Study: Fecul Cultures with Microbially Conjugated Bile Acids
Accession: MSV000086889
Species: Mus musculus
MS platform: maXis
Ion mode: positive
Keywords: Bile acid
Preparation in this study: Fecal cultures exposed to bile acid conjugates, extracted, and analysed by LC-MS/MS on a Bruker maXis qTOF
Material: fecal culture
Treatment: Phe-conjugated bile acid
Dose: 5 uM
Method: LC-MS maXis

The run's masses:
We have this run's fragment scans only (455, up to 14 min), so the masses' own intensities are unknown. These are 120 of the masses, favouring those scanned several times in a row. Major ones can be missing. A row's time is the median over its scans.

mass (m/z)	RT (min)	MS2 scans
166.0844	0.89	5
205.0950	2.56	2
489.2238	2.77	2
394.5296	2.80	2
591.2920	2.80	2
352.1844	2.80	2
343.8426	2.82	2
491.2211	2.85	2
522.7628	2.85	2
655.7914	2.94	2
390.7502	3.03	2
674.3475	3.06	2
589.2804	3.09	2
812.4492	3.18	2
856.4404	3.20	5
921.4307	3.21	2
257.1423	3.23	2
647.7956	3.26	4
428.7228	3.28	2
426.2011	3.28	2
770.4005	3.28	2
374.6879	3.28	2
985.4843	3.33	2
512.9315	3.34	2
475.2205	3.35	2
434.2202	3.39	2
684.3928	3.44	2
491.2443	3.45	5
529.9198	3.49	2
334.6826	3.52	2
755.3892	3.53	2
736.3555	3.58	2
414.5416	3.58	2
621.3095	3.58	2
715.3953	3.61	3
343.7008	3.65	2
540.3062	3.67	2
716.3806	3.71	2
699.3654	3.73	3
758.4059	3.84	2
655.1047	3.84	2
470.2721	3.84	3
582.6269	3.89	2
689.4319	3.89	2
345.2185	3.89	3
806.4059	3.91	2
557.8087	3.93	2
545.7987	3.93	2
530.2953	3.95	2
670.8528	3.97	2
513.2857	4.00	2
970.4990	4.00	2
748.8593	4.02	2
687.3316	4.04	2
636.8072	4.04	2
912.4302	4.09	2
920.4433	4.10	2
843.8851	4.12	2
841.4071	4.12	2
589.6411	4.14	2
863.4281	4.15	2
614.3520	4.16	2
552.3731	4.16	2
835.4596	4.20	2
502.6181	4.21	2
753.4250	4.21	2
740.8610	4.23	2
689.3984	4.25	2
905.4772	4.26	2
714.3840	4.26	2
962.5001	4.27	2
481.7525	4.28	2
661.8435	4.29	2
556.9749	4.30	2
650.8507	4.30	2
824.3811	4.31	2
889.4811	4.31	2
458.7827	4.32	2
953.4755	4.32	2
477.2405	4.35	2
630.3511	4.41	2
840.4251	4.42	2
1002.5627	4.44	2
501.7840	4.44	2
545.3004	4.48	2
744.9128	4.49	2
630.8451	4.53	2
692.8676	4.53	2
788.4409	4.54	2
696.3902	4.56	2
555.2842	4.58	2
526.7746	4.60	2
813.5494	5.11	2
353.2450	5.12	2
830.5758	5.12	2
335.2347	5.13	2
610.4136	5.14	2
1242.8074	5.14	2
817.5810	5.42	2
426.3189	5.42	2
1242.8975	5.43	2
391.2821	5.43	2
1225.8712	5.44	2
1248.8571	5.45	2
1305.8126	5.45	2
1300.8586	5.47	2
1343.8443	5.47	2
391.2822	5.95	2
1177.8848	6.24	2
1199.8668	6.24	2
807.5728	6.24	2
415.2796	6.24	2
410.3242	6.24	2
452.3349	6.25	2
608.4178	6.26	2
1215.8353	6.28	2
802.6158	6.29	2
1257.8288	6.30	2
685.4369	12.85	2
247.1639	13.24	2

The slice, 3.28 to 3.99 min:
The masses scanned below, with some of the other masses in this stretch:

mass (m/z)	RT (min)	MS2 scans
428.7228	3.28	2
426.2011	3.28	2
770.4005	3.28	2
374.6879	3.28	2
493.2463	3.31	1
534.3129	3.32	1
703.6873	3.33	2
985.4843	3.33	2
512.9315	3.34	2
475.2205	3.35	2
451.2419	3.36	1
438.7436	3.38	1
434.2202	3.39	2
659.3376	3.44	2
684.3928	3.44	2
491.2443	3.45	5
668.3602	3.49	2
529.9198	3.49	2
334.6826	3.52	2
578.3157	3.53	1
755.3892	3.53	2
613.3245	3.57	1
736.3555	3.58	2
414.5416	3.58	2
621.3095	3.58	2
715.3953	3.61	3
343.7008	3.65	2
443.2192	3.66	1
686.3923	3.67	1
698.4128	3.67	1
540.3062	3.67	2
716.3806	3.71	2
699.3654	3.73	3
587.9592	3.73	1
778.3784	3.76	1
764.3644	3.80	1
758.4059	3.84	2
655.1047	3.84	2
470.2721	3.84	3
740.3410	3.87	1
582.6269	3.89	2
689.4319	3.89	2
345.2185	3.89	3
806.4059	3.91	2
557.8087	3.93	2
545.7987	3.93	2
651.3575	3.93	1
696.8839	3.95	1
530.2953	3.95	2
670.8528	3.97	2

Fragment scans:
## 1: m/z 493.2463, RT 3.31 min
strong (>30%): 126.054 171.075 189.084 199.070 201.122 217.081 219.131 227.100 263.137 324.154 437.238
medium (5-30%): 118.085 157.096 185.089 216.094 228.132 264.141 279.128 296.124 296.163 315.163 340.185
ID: Small ions: 171.075 C7H11N2O3+, 118.085 C5H12NO2+. No formula scored well. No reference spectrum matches.

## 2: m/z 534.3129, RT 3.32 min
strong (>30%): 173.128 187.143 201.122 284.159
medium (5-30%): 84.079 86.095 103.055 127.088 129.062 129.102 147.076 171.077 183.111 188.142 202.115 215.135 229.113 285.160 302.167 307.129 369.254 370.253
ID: Small ions: 129.102 C6H13N2O+, 86.095 C5H12N+. No formula scored well. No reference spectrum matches.

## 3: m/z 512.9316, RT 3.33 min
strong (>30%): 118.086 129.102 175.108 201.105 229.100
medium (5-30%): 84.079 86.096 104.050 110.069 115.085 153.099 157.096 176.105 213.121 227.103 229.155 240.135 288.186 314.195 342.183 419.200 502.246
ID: Small ions: 157.096 C7H13N2O2+, 129.102 C6H13N2O+, 118.086 C5H12NO2+, 115.085 C5H11N2O+, 86.096 C5H12N+. No formula scored well. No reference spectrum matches.

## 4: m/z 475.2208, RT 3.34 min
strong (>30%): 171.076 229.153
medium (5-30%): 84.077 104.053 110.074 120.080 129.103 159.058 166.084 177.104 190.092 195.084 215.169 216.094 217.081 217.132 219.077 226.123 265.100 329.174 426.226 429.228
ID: Ion C20H35N4O7S+, likely [M+H]+ of C20H34N4O7S; structure open. A better scan would help confirm this. (p = 0.90).
Annotated peaks: m/z 104.053 C4H10NS+; m/z 120.080 C8H10N+; m/z 159.058 C6H11N2OS+; m/z 166.084 C9H12NO2+; m/z 177.104 C7H17N2OS+; m/z 195.084 C7H15O6+; m/z 217.132 C13H17N2O+; m/z 226.123 C10H18N4S+•; m/z 229.153 C11H21N2O3+; m/z 265.100 C9H17N2O7+; m/z 329.174 C17H29O4S+
Ranked candidates for C20H34N4O7S [M+H]+: CCC(C)C(NC(=O)C1CCCN1C(=O)C(CCSC)NC(=O)C(N)CC(=O)O)C(=O)O (in silico): 0.08; CSCCC(NC(=O)C(N)CC(=O)O)C(=O)N1CCCC1C(=O)NC(CC(C)C)C(=O)O (in silico): 0.03; other: 0.89

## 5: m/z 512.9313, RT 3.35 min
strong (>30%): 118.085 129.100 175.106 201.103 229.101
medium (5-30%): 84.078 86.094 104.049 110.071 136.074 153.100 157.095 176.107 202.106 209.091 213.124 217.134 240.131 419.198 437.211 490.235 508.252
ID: Small ions: 118.085 C5H12NO2+, 104.049 C7H6N+. No formula scored well. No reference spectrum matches.

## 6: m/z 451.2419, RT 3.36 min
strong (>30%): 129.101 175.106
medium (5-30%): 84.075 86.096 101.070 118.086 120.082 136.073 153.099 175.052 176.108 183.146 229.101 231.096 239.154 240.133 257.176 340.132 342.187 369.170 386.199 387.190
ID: Small ions: 101.070 C4H9N2O+, 86.096 C5H12N+. No formula scored well. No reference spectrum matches.

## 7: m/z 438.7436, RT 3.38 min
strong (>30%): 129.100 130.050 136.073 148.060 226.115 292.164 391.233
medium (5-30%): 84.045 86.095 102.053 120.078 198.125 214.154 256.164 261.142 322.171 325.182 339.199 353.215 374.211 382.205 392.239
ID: Small ions: 86.095 C5H12N+. No formula scored well. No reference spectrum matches.

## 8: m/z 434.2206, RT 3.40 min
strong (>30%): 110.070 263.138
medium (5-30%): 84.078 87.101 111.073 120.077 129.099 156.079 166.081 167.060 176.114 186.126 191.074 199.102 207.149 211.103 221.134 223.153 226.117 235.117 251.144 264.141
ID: Small ions: 156.079 C11H10N+, 110.070 C5H8N3+. No formula scored well. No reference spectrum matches.

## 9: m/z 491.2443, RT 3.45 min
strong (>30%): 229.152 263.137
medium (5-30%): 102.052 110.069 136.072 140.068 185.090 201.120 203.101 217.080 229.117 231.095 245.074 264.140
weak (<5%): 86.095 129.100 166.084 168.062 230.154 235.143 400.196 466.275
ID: Ion C24H35N4O7+, likely [M+H]+ of C24H34N4O7; structure open. (p = 0.81).
Annotated peaks: m/z 86.095 C5H12N+; m/z 140.068 C7H10NO2+; m/z 166.084 C9H12NO2+; m/z 185.090 C8H13N2O3+; m/z 203.101 C8H15N2O4+; m/z 217.080 C8H13N2O5+; m/z 229.117 C10H17N2O4+; m/z 229.152 C11H21N2O3+; m/z 231.095 C9H15N2O5+; m/z 235.143 C13H19N2O2+; m/z 245.074 C9H13N2O6+; m/z 263.137 C14H19N2O3+
Ranked candidates for C24H34N4O7 [M+H]+: CC(C)C(NC(=O)C(N)CCC(=O)O)C(=O)N1CCCC1C(=O)NC(Cc1ccccc1)C(=O)O (in silico): 0.11; CCC(C)C(NC(=O)C(N)CC(=O)O)C(=O)N1CCCC1C(=O)NC(Cc1ccccc1)C(=O)O: 0.10; other: 0.79

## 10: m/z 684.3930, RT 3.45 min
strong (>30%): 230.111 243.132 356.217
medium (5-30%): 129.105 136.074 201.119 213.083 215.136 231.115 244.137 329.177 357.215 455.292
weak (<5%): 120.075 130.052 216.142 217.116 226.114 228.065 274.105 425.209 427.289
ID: Ion C31H54N7O10+, likely [M+H]+ of C31H53N7O10; structure open. (p = 0.90).
Annotated peaks: m/z 136.074 C8H10NO+; m/z 230.111 C9H16N3O4+; m/z 243.132 C11H19N2O4+; m/z 329.177 C13H29O9+; m/z 357.215 C21H29N2O3+

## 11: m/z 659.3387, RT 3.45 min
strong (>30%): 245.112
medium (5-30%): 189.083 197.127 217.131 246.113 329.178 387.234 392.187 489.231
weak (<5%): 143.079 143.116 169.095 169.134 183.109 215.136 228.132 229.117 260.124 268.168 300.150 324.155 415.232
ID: Ion formula probably C32H47N6O9+. A better scan would help confirm this. (p = 0.66).
Annotated peaks: m/z 143.116 C7H15N2O+; m/z 169.095 C8H13N2O2+; m/z 197.127 C10H17N2O2+; m/z 217.131 C13H17N2O+; m/z 268.168 C18H22NO+; m/z 392.187 C17H30NO9+; m/z 489.231 C24H33N4O7+
Ranked candidates for C32H46N6O9 [M+H]+: CC(NC(=O)C(N)C(C)C)C(=O)N1CCCC1C(=O)NC(Cc1ccccc1)C(=O)N1CCCC1C(=O)NC(CCC(=O)O)C(=O)O: 0.49; other: 0.51

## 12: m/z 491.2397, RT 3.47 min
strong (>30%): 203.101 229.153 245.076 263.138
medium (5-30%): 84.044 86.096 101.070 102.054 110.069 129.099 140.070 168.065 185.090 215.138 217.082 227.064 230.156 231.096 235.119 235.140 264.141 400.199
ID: Small ions: 168.065 C8H10NO3+, 140.070 C7H10NO2+, 102.054 C4H8NO2+, 101.070 C4H9N2O+, 86.096 C5H12N+, 84.044 C4H6NO+. No formula scored well. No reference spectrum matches.

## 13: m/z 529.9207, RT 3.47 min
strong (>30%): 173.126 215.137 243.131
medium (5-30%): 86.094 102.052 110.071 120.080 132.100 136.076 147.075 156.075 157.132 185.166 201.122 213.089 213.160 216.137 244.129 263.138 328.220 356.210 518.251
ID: Small ions: 157.132 C8H17N2O+, 156.075 C6H10N3O2+, 147.075 C5H11N2O3+, 120.080 C8H10N+. No formula scored well. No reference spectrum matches.

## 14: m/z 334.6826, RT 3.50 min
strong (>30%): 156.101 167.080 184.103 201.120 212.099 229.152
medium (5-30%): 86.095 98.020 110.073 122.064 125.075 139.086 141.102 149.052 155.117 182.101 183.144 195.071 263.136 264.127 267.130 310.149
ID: Small ions: 86.095 C5H12N+. No formula scored well. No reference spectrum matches.

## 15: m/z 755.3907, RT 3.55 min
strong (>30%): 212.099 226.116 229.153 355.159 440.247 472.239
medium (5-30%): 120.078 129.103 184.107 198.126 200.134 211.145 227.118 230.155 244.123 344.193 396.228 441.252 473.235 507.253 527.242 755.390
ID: Ion C33H55N8O12+, likely [M+H]+ of C33H54N8O12; structure open. (p = 0.77).
Annotated peaks: m/z 184.107 C8H14N3O2+; m/z 198.126 C14H16N+; m/z 226.116 C10H16N3O3+; m/z 229.153 C11H21N2O3+; m/z 244.123 C5H18N5O6+; m/z 344.193 C19H26N3O3+; m/z 396.228 C28H30NO+; m/z 472.239 C25H34N3O6+; m/z 755.390 C33H55N8O12+ (precursor)

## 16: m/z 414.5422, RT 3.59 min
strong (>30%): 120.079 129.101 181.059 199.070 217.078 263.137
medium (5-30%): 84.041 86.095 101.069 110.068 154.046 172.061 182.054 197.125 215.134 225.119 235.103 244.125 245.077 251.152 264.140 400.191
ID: Small ions: 129.101 C6H13N2O+, 120.079 C8H10N+, 101.069 C4H9N2O+, 86.095 C5H12N+. No formula scored well. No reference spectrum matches.

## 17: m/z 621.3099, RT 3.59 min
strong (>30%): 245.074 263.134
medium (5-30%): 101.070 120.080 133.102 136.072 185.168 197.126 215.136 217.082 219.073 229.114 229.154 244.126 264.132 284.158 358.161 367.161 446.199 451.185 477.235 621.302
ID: Small ions: 120.080 C8H10N+, 101.070 C4H9N2O+. No formula scored well. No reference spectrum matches.

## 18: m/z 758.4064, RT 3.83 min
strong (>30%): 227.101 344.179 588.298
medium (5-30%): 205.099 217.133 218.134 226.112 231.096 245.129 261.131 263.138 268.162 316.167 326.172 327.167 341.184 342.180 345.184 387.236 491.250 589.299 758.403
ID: Ion C37H56N7O10+, likely [M+H]+ of C37H55N7O10; structure open. (p = 0.83). Class: Carboxylic acids and derivatives.
Annotated peaks: m/z 205.099 C16H13+; m/z 226.112 C5H16N5O5+; m/z 263.138 C14H19N2O3+; m/z 326.172 C20H24NO3+; m/z 327.167 C19H23N2O3+; m/z 341.184 C20H25N2O3+; m/z 491.250 C29H35N2O5+; m/z 588.298 C29H42N5O8+; m/z 758.403 C37H56N7O10+ (precursor)
Ranked candidates for C37H55N7O10 [M+H]+: CC(NC(=O)C(N)C(C)C)C(=O)N1CCCC1C(=O)NC(Cc1ccccc1)C(=O)N1CCCC1C(=O)NC(CCC(=O)O)C(=O)NC(C(=O)O)C(C)C (in silico): 0.22; other: 0.78

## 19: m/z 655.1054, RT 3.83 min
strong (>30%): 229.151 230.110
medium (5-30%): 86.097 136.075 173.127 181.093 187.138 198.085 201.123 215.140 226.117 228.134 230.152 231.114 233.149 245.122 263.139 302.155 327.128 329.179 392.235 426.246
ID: Small ions: 136.075 C8H10NO+. No formula scored well. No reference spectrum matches.

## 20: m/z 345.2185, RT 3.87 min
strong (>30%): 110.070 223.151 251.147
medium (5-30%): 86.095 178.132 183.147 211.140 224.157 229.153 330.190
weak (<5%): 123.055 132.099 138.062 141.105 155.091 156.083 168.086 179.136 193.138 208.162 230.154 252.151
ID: Reads as magnesium adduct ion (MgC13H34N2O5Na+). (p = 0.51)

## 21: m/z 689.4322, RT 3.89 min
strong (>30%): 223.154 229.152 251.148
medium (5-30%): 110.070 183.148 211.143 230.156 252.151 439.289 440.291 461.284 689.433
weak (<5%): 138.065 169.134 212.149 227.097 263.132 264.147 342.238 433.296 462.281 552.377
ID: [M+H]+ of C34H56N8O7; a weak lead is CC(C)CC(NC(=O)C1CCCN1C(=O)C(CC(C)C)NC(=O)C1CCCN1C(=O)C(CC(C)C)NC(=O)C(N)Cc1cnc[nH]1)C(=O)O or something close to it. (p = 0.51).
Annotated peaks: m/z 110.070 C5H8N3+; m/z 183.148 C10H19N2O+; m/z 211.143 C11H19N2O2+; m/z 223.154 C11H19N4O+; m/z 229.152 C11H21N2O3+; m/z 689.433 C34H57N8O7+ (precursor)
Ranked candidates for C34H56N8O7 [M+H]+: CC(C)CC(NC(=O)C1CCCN1C(=O)C(CC(C)C)NC(=O)C1CCCN1C(=O)C(CC(C)C)NC(=O)C(N)Cc1cnc[nH]1)C(=O)O: 0.31; CC(C)CC(N)C(=O)NC(Cc1cnc[nH]1)C(=O)NC(CC(C)C)C(=O)N1CCCC1C(=O)NC(CC(C)C)C(=O)N1CCCC1C(=O)O: 0.04; other: 0.65

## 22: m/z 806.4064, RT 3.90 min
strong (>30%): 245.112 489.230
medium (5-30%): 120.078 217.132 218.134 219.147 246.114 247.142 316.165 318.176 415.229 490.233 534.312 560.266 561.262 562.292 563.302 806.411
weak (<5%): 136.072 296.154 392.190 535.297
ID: [M+H]+ of C41H55N7O10; a weak lead is CC(NC(=O)C(NC(=O)C(N)Cc1ccccc1)C(C)C)C(=O)N1CCCC1C(=O)NC(Cc1ccccc1)C(=O)N1CCCC1C(=O)NC(CCC(=O)O)C(=O)O or something close to it. (p = 0.58).
Annotated peaks: m/z 217.132 C13H17N2O+; m/z 219.147 C13H19N2O+; m/z 247.142 C14H19N2O2+; m/z 296.154 C9H22N5O6+; m/z 489.230 C24H33N4O7+; m/z 560.266 C27H38N5O8+

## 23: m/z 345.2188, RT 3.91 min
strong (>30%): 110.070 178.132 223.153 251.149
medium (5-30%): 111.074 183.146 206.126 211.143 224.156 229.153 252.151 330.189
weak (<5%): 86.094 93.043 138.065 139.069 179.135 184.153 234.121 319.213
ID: Reads as magnesium adduct ion (MgC13H34N2O5Na+). (p = 0.51)

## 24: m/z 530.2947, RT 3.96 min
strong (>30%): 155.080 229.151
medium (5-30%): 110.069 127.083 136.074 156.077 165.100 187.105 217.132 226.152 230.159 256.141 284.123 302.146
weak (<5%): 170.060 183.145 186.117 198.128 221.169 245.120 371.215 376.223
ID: Ion formula probably C27H40N5O6+. (p = 0.54).
Annotated peaks: m/z 136.074 C8H10NO+; m/z 155.080 C7H11N2O2+; m/z 217.132 C13H17N2O+; m/z 230.159 C9H20N5O2+; m/z 256.141 C15H18N3O+; m/z 302.146 C16H20N3O3+; m/z 371.215 C18H31N2O6+
Ranked candidates for C27H39N5O6 [M+H]+: CCC(C)C(NC(=O)C1CCCN1C(=O)C(Cc1ccccc1)NC(=O)C1CCCN1C(=O)CN)C(=O)O: 0.12; CC=C(NC(=O)C(C)N)C(=O)NC(Cc1ccccc1)C(=O)N1CCCC1C(=O)NC(CC(C)C)C(=O)O (in silico): 0.05; CC(C)CC(NC(=O)C1CCCN1C(=O)C(Cc1ccccc1)NC(=O)C1CCCN1C(=O)CN)C(=O)O: 0.03; other: 0.80

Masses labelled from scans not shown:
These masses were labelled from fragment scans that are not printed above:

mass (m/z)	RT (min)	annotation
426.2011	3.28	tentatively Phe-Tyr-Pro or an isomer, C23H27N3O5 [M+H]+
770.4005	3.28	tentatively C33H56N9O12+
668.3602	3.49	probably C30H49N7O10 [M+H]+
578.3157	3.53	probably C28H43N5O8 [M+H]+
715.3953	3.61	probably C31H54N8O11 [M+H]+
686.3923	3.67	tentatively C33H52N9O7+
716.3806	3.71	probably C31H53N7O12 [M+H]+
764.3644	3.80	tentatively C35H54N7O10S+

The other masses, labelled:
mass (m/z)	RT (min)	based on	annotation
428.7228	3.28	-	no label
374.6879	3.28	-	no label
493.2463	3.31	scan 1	no label
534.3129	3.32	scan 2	no label
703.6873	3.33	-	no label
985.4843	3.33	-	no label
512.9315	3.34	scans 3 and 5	no label
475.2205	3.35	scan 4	probably C20H34N4O7S [M+H]+
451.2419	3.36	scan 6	no label
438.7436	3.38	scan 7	no label
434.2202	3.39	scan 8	no label
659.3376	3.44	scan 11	tentatively C32H47N6O9+
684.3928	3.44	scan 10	probably C31H53N7O10 [M+H]+
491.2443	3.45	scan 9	probably C24H34N4O7 [M+H]+
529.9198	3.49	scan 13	no label
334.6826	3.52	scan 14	no label
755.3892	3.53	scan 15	probably C33H54N8O12 [M+H]+
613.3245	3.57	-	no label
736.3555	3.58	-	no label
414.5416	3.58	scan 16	no label
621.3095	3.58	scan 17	no label
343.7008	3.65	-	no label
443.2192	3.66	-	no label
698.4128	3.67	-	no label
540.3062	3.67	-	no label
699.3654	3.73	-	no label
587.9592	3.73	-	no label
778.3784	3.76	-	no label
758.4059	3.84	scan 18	probably C37H55N7O10 [M+H]+
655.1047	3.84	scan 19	no label
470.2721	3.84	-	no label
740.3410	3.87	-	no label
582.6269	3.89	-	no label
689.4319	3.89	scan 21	tentatively CC(C)CC(NC(=O)C1CCCN1C(=O)C(CC(C)C)NC(=O)C1CCCN1C(=O)C(CC(C)C)NC(=O)C(N)Cc1cnc[nH]1)C(=O)O or an isomer, C34H56N8O7 [M+H]+
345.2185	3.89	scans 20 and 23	probably a magnesium adduct ion
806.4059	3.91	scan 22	tentatively CC(NC(=O)C(NC(=O)C(N)Cc1ccccc1)C(C)C)C(=O)N1CCCC1C(=O)NC(Cc1ccccc1)C(=O)N1CCCC1C(=O)NC(CCC(=O)O)C(=O)O or an isomer, C41H55N7O10 [M+H]+
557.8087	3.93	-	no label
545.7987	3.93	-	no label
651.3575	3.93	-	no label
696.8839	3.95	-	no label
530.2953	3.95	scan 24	tentatively C27H40N5O6+
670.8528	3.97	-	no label